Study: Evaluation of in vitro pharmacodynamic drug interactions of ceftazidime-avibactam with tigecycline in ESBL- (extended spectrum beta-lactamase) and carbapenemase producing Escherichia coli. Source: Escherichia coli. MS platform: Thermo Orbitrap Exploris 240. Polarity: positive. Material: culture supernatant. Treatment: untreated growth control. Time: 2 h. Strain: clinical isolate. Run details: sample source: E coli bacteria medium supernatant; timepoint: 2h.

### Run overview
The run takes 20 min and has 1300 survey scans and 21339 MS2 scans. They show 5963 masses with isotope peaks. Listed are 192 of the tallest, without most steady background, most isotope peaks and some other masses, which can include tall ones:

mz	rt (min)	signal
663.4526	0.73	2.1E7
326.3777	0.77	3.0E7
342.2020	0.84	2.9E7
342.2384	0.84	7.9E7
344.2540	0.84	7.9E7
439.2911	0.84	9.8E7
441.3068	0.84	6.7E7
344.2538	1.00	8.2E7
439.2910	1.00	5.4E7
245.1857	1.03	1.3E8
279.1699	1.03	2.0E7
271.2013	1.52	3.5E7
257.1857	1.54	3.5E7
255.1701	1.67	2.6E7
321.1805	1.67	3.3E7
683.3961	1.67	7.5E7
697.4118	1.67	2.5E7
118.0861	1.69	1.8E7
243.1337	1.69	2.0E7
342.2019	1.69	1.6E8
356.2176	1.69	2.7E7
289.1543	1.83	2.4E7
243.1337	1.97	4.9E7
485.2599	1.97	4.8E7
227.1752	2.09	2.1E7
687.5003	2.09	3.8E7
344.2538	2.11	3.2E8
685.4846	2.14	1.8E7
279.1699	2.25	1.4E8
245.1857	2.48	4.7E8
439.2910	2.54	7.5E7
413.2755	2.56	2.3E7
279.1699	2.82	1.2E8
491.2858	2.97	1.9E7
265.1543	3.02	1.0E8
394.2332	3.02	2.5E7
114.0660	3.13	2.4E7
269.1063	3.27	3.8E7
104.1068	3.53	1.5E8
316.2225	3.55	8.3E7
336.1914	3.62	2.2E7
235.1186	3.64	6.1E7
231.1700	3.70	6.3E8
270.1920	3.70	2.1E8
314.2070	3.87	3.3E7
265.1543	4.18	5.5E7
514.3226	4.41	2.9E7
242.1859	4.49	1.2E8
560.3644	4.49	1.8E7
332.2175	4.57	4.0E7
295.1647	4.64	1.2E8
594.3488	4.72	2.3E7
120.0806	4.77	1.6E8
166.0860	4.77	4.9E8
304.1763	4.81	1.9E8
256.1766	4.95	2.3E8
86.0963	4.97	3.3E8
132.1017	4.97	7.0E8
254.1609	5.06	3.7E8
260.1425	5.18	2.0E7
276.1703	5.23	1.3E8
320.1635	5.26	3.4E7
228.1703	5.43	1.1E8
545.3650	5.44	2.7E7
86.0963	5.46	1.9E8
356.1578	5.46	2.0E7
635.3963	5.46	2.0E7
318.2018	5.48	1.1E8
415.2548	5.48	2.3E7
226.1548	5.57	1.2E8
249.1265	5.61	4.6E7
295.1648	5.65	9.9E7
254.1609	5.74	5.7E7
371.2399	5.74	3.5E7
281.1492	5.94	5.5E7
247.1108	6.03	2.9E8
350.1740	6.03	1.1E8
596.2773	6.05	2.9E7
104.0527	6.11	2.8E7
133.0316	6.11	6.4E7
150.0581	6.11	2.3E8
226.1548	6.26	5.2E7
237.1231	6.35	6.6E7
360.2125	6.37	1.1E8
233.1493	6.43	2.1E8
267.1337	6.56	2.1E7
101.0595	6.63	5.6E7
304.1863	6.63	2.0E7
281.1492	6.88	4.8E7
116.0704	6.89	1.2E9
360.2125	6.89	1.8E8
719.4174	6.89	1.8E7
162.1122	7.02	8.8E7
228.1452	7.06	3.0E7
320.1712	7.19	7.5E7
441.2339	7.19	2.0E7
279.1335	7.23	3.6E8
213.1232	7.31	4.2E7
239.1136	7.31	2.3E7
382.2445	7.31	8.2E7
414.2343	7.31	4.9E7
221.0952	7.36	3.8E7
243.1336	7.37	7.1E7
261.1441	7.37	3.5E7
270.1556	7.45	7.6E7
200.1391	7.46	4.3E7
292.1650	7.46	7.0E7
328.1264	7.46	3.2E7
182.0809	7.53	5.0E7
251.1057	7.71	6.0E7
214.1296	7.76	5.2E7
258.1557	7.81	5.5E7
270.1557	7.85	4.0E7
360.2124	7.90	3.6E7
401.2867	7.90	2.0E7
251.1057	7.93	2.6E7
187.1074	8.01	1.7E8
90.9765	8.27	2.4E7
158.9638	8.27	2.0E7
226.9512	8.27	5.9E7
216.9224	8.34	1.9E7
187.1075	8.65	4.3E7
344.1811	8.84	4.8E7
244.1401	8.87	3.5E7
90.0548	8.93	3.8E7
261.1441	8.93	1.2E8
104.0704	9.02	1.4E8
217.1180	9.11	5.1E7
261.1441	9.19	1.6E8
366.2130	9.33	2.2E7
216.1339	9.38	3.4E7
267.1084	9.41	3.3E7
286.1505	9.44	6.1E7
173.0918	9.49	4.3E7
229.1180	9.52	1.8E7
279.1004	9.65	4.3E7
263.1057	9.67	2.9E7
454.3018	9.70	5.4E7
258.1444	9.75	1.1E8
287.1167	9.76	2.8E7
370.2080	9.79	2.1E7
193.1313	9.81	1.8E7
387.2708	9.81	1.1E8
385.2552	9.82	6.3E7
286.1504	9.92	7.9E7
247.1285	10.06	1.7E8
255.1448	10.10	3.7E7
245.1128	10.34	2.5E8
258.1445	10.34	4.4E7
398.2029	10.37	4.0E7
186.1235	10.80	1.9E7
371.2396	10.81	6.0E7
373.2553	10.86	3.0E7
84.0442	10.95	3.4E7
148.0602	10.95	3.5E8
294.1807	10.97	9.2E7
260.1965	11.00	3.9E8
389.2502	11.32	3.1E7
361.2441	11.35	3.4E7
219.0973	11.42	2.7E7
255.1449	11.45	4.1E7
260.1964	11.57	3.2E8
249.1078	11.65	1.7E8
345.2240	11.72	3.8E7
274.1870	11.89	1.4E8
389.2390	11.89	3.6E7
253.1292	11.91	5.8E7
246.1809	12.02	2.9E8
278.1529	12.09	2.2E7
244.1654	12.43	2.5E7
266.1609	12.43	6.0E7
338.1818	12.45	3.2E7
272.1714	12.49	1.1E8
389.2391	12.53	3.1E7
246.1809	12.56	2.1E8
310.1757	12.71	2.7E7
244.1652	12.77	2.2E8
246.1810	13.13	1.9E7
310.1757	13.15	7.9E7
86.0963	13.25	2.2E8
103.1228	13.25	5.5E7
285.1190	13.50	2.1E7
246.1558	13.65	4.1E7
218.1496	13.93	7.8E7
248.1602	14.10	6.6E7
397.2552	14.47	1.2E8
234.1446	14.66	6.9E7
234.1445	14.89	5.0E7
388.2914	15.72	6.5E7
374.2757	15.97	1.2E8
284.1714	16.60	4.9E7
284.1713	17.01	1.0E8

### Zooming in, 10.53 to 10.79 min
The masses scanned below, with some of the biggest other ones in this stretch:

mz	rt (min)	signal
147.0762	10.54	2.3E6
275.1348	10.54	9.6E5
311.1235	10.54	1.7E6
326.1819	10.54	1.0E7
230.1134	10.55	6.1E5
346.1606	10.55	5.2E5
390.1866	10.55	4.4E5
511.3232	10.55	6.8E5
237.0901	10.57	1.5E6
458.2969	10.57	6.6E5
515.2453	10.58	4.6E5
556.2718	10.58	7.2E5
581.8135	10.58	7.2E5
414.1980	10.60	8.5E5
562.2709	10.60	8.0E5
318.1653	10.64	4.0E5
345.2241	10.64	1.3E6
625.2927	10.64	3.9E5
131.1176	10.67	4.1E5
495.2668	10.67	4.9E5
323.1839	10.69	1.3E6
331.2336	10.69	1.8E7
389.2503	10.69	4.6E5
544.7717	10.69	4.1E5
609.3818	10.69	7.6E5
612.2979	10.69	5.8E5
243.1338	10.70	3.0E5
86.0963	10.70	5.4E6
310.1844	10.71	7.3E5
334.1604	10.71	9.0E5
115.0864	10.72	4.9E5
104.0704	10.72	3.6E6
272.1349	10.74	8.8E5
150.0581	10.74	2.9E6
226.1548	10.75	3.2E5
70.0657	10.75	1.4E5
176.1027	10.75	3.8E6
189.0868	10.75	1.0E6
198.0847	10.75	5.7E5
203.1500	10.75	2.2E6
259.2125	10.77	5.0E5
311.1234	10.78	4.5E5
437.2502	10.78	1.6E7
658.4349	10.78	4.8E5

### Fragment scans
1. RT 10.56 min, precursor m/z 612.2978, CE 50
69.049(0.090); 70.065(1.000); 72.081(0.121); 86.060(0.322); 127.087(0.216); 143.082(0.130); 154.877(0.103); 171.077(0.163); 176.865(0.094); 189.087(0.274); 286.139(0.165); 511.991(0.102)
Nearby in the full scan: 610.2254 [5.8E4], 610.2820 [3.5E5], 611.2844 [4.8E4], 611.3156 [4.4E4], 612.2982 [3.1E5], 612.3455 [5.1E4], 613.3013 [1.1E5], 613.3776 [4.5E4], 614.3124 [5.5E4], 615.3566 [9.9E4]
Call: Tentative composition C26H42N7O10+.
Peak assignments:
m/z 70.065 C4H8N+
m/z 72.081 C4H10N+
m/z 86.060 C4H8NO+
m/z 127.087 C6H11N2O+
m/z 143.082 C6H11N2O2+
m/z 171.077 C7H11N2O3+
m/z 286.139 C12H20N3O5+

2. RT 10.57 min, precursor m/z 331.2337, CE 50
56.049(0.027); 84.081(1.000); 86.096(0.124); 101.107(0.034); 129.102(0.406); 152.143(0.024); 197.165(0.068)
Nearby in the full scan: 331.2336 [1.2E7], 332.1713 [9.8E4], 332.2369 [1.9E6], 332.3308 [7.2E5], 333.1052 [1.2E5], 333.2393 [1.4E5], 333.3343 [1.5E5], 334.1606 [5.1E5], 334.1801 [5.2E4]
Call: [M+H]+ of C15H30N4O4; a weak lead is Lys-Ala-Leu, CC(C)CC(NC(=O)C(C)NC(=O)C(N)CCCCN)C(=O)O or something close to it.
Peak assignments:
m/z 84.081 C5H10N+
m/z 86.096 C5H12N+
m/z 129.102 C6H13N2O+
m/z 197.165 C11H21N2O+ (loss of C4H10N2O3)

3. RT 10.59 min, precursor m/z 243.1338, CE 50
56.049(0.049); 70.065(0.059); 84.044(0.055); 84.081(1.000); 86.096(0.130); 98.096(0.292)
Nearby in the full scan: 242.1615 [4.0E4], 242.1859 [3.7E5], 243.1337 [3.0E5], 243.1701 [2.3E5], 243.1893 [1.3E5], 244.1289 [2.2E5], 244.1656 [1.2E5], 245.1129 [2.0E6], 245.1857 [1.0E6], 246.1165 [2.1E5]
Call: Ion C11H19N2O4+, likely [M+H]+ of C11H18N2O4; structure open. Class: Carboxylic acids and derivatives. The spectrum may be mixed.
Peak assignments:
m/z 56.049 C3H6N+ (loss of C8H13NO4)
m/z 70.065 C4H8N+ (loss of C7H11NO4)
m/z 84.044 C4H6NO+ (loss of C7H13NO3)
m/z 84.081 C5H10N+ (loss of C6H9NO4)
m/z 86.096 C5H12N+ (loss of C6H7NO4)
m/z 98.096 C6H12N+ (loss of C5H7NO4)
Chance of each structure for C11H18N2O4 [M+H]+:
0.05 2-amino-6-[(2S)-2-aminopent-4-ynoyl]oxyhexanoic acid, C#CCC(N)C(=O)OCCCCC(N)C(=O)O
0.04 C#CCOC(=O)N(C)CCCCC(N)C(=O)O (in silico)
0.04 2-amino-6-(but-3-ynoxycarbonylamino)hexanoic acid, C#CCCOC(=O)NCCCCC(N)C(=O)O
0.03 C#CCOCC(=O)NCCCCC(N)C(=O)O (in silico)
0.84 none of these

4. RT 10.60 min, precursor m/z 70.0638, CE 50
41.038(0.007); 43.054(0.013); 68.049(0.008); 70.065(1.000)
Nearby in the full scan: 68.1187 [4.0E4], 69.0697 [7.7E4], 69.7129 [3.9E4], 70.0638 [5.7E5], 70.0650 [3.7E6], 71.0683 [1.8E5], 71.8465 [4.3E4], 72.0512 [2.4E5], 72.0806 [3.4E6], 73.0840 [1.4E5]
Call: Tentative composition C4H8N+.
Peak assignments:
m/z 41.038 C3H5+ (loss of CH3N)
m/z 43.054 C3H7+ (loss of HCN)
m/z 70.065 precursor

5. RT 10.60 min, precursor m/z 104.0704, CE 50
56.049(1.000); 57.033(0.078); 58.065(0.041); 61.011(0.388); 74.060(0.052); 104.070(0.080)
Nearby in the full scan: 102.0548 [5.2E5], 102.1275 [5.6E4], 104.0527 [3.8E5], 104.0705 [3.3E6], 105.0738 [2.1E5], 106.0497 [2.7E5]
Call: Ion C4H10NO2+, likely [M+H]+ of C4H9NO2; structure open.
Peak assignments:
m/z 56.049 C3H6N+ (loss of CH4O2)
m/z 57.033 C3H5O+ (loss of CH5NO)
m/z 58.065 C3H8N+ (loss of CH2O2)
m/z 74.060 C3H8NO+ (loss of CH2O)
m/z 104.070 precursor
Chance of each structure for C4H9NO2 [M+H]+:
0.11 (3-aminooxetan-3-yl)methanol, NC1(CO)COC1
0.89 none of these

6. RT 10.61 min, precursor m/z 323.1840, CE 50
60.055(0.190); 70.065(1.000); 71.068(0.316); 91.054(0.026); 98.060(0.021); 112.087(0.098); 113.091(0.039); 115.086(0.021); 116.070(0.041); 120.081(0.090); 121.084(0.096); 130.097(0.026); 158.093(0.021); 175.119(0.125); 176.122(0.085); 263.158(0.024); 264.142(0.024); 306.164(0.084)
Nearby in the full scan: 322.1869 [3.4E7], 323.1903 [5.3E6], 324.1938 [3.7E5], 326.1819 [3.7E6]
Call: By mass alone: 120.081 C8H10N+, 112.087 C5H10N3+, 70.065 C4H8N+. The spectrum may be mixed.

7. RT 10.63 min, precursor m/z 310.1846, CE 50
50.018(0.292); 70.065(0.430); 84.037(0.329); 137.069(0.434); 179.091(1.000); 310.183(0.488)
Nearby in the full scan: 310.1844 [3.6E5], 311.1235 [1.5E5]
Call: Ion C12H25N5NaO3+, likely [M+Na]+ of C12H25N5O3; structure open. A better scan would help confirm this.
Peak assignments:
m/z 70.065 C4H8N+
m/z 137.069 C5H10N2NaO+ (loss of C7H15N3O2)
m/z 179.091 C6H12N4NaO+ (loss of C6H13NO2)
m/z 310.183 precursor

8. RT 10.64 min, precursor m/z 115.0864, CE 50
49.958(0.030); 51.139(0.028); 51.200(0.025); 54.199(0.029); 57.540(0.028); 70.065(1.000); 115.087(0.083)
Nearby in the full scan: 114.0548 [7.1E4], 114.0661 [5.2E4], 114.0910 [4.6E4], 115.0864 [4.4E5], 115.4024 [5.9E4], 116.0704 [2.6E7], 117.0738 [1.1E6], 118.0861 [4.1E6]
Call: Composition C5H11N2O+; not identified further. A better scan would help confirm this.
Peak assignments:
m/z 70.065 C4H8N+ (loss of CH3NO)
m/z 115.087 precursor

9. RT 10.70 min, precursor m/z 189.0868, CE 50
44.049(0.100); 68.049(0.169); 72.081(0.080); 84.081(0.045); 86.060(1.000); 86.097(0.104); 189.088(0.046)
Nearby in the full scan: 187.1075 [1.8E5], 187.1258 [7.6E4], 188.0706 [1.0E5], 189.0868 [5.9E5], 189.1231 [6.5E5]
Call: Ion C7H13N2O4+, likely [M+H]+ of C7H12N2O4; structure open. Class: Carboxylic acids and derivatives.
Peak assignments:
m/z 44.049 C2H6N+ (loss of C5H7NO4)
m/z 68.049 C4H6N+ (loss of C3H7NO4)
m/z 72.081 C4H10N+ (loss of C3H3NO4)
m/z 84.081 C5H10N+ (loss of C2H3NO4)
m/z 86.060 C4H8NO+ (loss of C3H5NO3)
m/z 86.097 C5H12N+ (loss of C2HNO4)
m/z 189.088 precursor
Chance of each structure for C7H12N2O4 [M+H]+:
0.42 O=C(O)CNC(=O)C1CC(O)CN1
0.58 none of these

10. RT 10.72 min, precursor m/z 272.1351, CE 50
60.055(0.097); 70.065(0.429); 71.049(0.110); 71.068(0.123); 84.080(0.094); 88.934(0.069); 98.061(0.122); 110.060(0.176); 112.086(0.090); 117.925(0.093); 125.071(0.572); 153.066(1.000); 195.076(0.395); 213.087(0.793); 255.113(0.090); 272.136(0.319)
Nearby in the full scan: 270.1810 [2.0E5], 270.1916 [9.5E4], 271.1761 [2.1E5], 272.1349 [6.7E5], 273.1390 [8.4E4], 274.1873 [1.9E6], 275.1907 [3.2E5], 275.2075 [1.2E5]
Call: Ion C10H18N5O4+, likely [M+H]+ of C10H17N5O4; structure open. Class: Carboxylic acids and derivatives.
Peak assignments:
m/z 70.065 C4H8N+
m/z 71.049 C4H7O+
m/z 84.080 C5H10N+ (loss of C5H8N4O4)
m/z 98.061 C5H8NO+ (loss of C5H10N4O3)
m/z 110.060 C6H8NO+ (loss of C4H10N4O3)
m/z 112.086 C5H10N3+ (loss of C5H8N2O4)
m/z 125.071 C6H9N2O+ (loss of C4H9N3O3)
m/z 153.066 C7H9N2O2+ (loss of C3H9N3O2)
m/z 195.076 C9H11N2O3+ (loss of CH7N3O)
m/z 213.087 C9H13N2O4+ (loss of CH5N3)
m/z 272.136 precursor
Chance of each structure for C10H17N5O4 [M+H]+:
0.39 cyclo(L-arginyl-aspartyl), N=C(N)NCCCC1NC(=O)C(CC(=O)O)NC1=O
0.61 none of these

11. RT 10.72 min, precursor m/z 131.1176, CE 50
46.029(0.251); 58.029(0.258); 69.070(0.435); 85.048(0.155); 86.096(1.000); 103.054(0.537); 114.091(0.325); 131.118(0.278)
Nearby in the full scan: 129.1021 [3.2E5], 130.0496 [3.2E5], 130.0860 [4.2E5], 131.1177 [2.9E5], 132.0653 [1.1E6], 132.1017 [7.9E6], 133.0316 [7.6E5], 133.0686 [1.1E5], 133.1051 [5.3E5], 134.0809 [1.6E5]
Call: Ion C6H15N2O+, likely [M+H]+ of C6H14N2O; structure open. Class: Carboxylic acids and derivatives.
Peak assignments:
m/z 46.029 CH4NO+ (loss of C5H11N)
m/z 58.029 C2H4NO+ (loss of C4H11N)
m/z 69.070 C5H9+ (loss of CH6N2O)
m/z 86.096 C5H12N+ (loss of CH3NO)
m/z 114.091 C6H12NO+ (loss of NH3)
m/z 131.118 precursor
Chance of each structure for C6H14N2O [M+H]+:
0.45 N-(5-aminopentyl)formamide, NCCCCCNC=O
0.55 none of these

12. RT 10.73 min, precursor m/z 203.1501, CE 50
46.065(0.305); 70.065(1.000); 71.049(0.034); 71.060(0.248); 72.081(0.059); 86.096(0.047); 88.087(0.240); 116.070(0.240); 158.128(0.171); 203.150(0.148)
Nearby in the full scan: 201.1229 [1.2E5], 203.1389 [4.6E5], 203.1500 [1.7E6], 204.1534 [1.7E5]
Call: Ion C8H19N4O2+, likely [M+H]+ of C8H18N4O2; structure open. Class: Carboxylic acids and derivatives.
Peak assignments:
m/z 46.065 C2H8N+ (loss of C6H11N3O2)
m/z 70.065 C4H8N+ (loss of C4H11N3O2)
m/z 71.060 C3H7N2+ (loss of C5H12N2O2)
m/z 72.081 C4H10N+ (loss of C4H9N3O2)
m/z 86.096 C5H12N+ (loss of C3H7N3O2)
m/z 88.087 C3H10N3+ (loss of C5H9NO2)
m/z 116.070 C5H10NO2+ (loss of C3H9N3)
m/z 158.128 C7H16N3O+ (loss of CH3NO)
m/z 203.150 precursor

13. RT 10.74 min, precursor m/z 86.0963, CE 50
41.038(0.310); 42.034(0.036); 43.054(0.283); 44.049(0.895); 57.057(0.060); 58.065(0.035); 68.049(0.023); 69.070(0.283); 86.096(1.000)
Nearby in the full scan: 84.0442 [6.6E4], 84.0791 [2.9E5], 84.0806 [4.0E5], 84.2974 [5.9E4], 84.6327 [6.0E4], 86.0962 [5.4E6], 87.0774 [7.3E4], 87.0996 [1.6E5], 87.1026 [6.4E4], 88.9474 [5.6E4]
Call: Composition C5H12N+; not identified further. May be an in-source fragment.
Peak assignments:
m/z 41.038 C3H5+ (loss of C2H7N)
m/z 42.034 C2H4N+ (loss of C3H8)
m/z 43.054 C3H7+ (loss of C2H5N)
m/z 44.049 C2H6N+ (loss of C3H6)
m/z 69.070 C5H9+ (loss of NH3)
m/z 86.096 precursor

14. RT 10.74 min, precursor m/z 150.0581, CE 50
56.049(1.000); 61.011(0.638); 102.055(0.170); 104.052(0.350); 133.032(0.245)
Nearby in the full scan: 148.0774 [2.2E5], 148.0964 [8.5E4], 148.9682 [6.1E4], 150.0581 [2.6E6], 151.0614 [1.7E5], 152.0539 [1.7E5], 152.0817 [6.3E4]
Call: Methionine, C5H11NO2S, [M+H]+, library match (level 2). SMILES CSCCC(N)C(=O)O. Class: Organic acids and derivatives / Carboxylic acids and derivatives.
Peak assignments:
m/z 56.049 C3H6N+ (loss of C2H6O2S)
m/z 61.011 C2H5S+ (loss of C3H7NO2)
m/z 102.055 C4H8NO2+ (loss of CH4S)
m/z 104.052 C4H10NS+ (loss of CH2O2)
m/z 133.032 C5H9O2S+ (loss of NH3)

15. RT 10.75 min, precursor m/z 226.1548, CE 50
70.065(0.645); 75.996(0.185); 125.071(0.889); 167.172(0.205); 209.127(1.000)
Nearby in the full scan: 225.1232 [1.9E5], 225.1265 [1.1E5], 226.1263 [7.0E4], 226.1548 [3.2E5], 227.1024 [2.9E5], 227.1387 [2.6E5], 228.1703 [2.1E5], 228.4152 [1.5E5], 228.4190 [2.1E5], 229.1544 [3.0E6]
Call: Composition C11H20N3O2+; not identified further.
Peak assignments:
m/z 70.065 C4H8N+ (loss of C7H12N2O2)
m/z 125.071 C6H9N2O+ (loss of C5H11NO)
m/z 209.127 C11H17N2O2+ (loss of NH3)

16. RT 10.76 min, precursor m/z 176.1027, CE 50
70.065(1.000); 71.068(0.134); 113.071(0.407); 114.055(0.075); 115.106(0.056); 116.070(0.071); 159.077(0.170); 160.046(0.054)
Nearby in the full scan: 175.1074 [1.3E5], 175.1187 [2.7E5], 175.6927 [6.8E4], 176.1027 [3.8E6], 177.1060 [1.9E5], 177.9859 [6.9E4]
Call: Putatively Citrulline (C6H13N3O3, [M+H]+): N=C(O)NCCCC(N)C(=O)O.
Peak assignments:
m/z 70.065 C4H8N+ (loss of C2H6N2O3)
m/z 113.071 C5H9N2O+ (loss of CH5NO2)
m/z 114.055 C5H8NO2+ (loss of CH6N2O)
m/z 116.070 C5H10NO2+ (loss of CH4N2O)
m/z 159.077 C6H11N2O3+ (loss of NH3)

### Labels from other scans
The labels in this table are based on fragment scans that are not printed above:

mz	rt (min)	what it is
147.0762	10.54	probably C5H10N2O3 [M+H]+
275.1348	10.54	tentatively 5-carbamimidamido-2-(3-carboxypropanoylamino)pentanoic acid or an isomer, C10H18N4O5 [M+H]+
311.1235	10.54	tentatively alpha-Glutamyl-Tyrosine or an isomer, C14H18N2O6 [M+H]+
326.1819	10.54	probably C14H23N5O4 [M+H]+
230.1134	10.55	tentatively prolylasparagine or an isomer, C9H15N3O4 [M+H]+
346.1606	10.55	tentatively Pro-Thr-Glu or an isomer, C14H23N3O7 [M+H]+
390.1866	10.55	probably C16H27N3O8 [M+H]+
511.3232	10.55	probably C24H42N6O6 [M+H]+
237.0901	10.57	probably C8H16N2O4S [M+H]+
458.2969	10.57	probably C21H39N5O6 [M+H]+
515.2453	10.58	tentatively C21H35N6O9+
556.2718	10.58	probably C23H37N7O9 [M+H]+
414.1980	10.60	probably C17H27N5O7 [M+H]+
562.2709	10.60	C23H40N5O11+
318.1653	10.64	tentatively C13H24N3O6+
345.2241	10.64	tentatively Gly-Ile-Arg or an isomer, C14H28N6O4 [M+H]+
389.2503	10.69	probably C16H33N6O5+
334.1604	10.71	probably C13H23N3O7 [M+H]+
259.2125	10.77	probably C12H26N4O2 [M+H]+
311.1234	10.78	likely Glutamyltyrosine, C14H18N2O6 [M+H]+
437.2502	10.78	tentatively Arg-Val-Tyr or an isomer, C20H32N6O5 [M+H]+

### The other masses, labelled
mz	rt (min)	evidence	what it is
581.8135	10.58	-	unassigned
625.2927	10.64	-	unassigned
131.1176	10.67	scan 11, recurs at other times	probably C6H14N2O [M+H]+ (perhaps background, or a peak's tail)
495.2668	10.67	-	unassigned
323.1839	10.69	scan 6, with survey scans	probably an isotope peak of 322.1868
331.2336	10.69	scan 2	tentatively Lys-Ala-Leu or an isomer, C15H30N4O4 [M+H]+
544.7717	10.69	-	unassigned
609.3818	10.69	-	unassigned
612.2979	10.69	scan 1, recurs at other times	tentatively C26H42N7O10+ (perhaps background, or a peak's tail)
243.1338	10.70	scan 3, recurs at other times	probably C11H18N2O4 [M+H]+ (the spectrum may be mixed) (perhaps background, or a peak's tail)
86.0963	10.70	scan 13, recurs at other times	C5H12N+ (perhaps background, or a peak's tail)
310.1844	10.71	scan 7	probably C12H25N5O3 [M+Na]+
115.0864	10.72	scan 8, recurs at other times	probably C5H11N2O+ (perhaps background, or a peak's tail)
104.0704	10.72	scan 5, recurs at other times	probably C4H9NO2 [M+H]+ (perhaps background, or a peak's tail)
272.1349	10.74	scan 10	probably C10H17N5O4 [M+H]+
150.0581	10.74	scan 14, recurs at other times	putatively Methionine, C5H11NO2S [M+H]+ (perhaps background, or a peak's tail)
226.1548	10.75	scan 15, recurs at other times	C11H20N3O2+ (perhaps background, or a peak's tail)
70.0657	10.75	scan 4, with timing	C4H8N+, probably an in-source fragment of the molecule that gives 176.1027 (putatively Citrulline)
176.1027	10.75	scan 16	putatively Citrulline, C6H13N3O3 [M+H]+
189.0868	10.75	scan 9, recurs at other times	probably C7H12N2O4 [M+H]+ (perhaps background, or a peak's tail)
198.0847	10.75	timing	probably [M+Na]+ of the molecule that gives 176.1027 (putatively Citrulline)
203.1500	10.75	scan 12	probably C8H18N4O2 [M+H]+
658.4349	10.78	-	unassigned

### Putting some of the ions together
- At 10.75 min, 3 masses probably come from one molecule, putatively Citrulline (C6H13N3O3): 176.1027 [M+H]+, 198.0847 [M+Na]+ and 70.0657 fragment.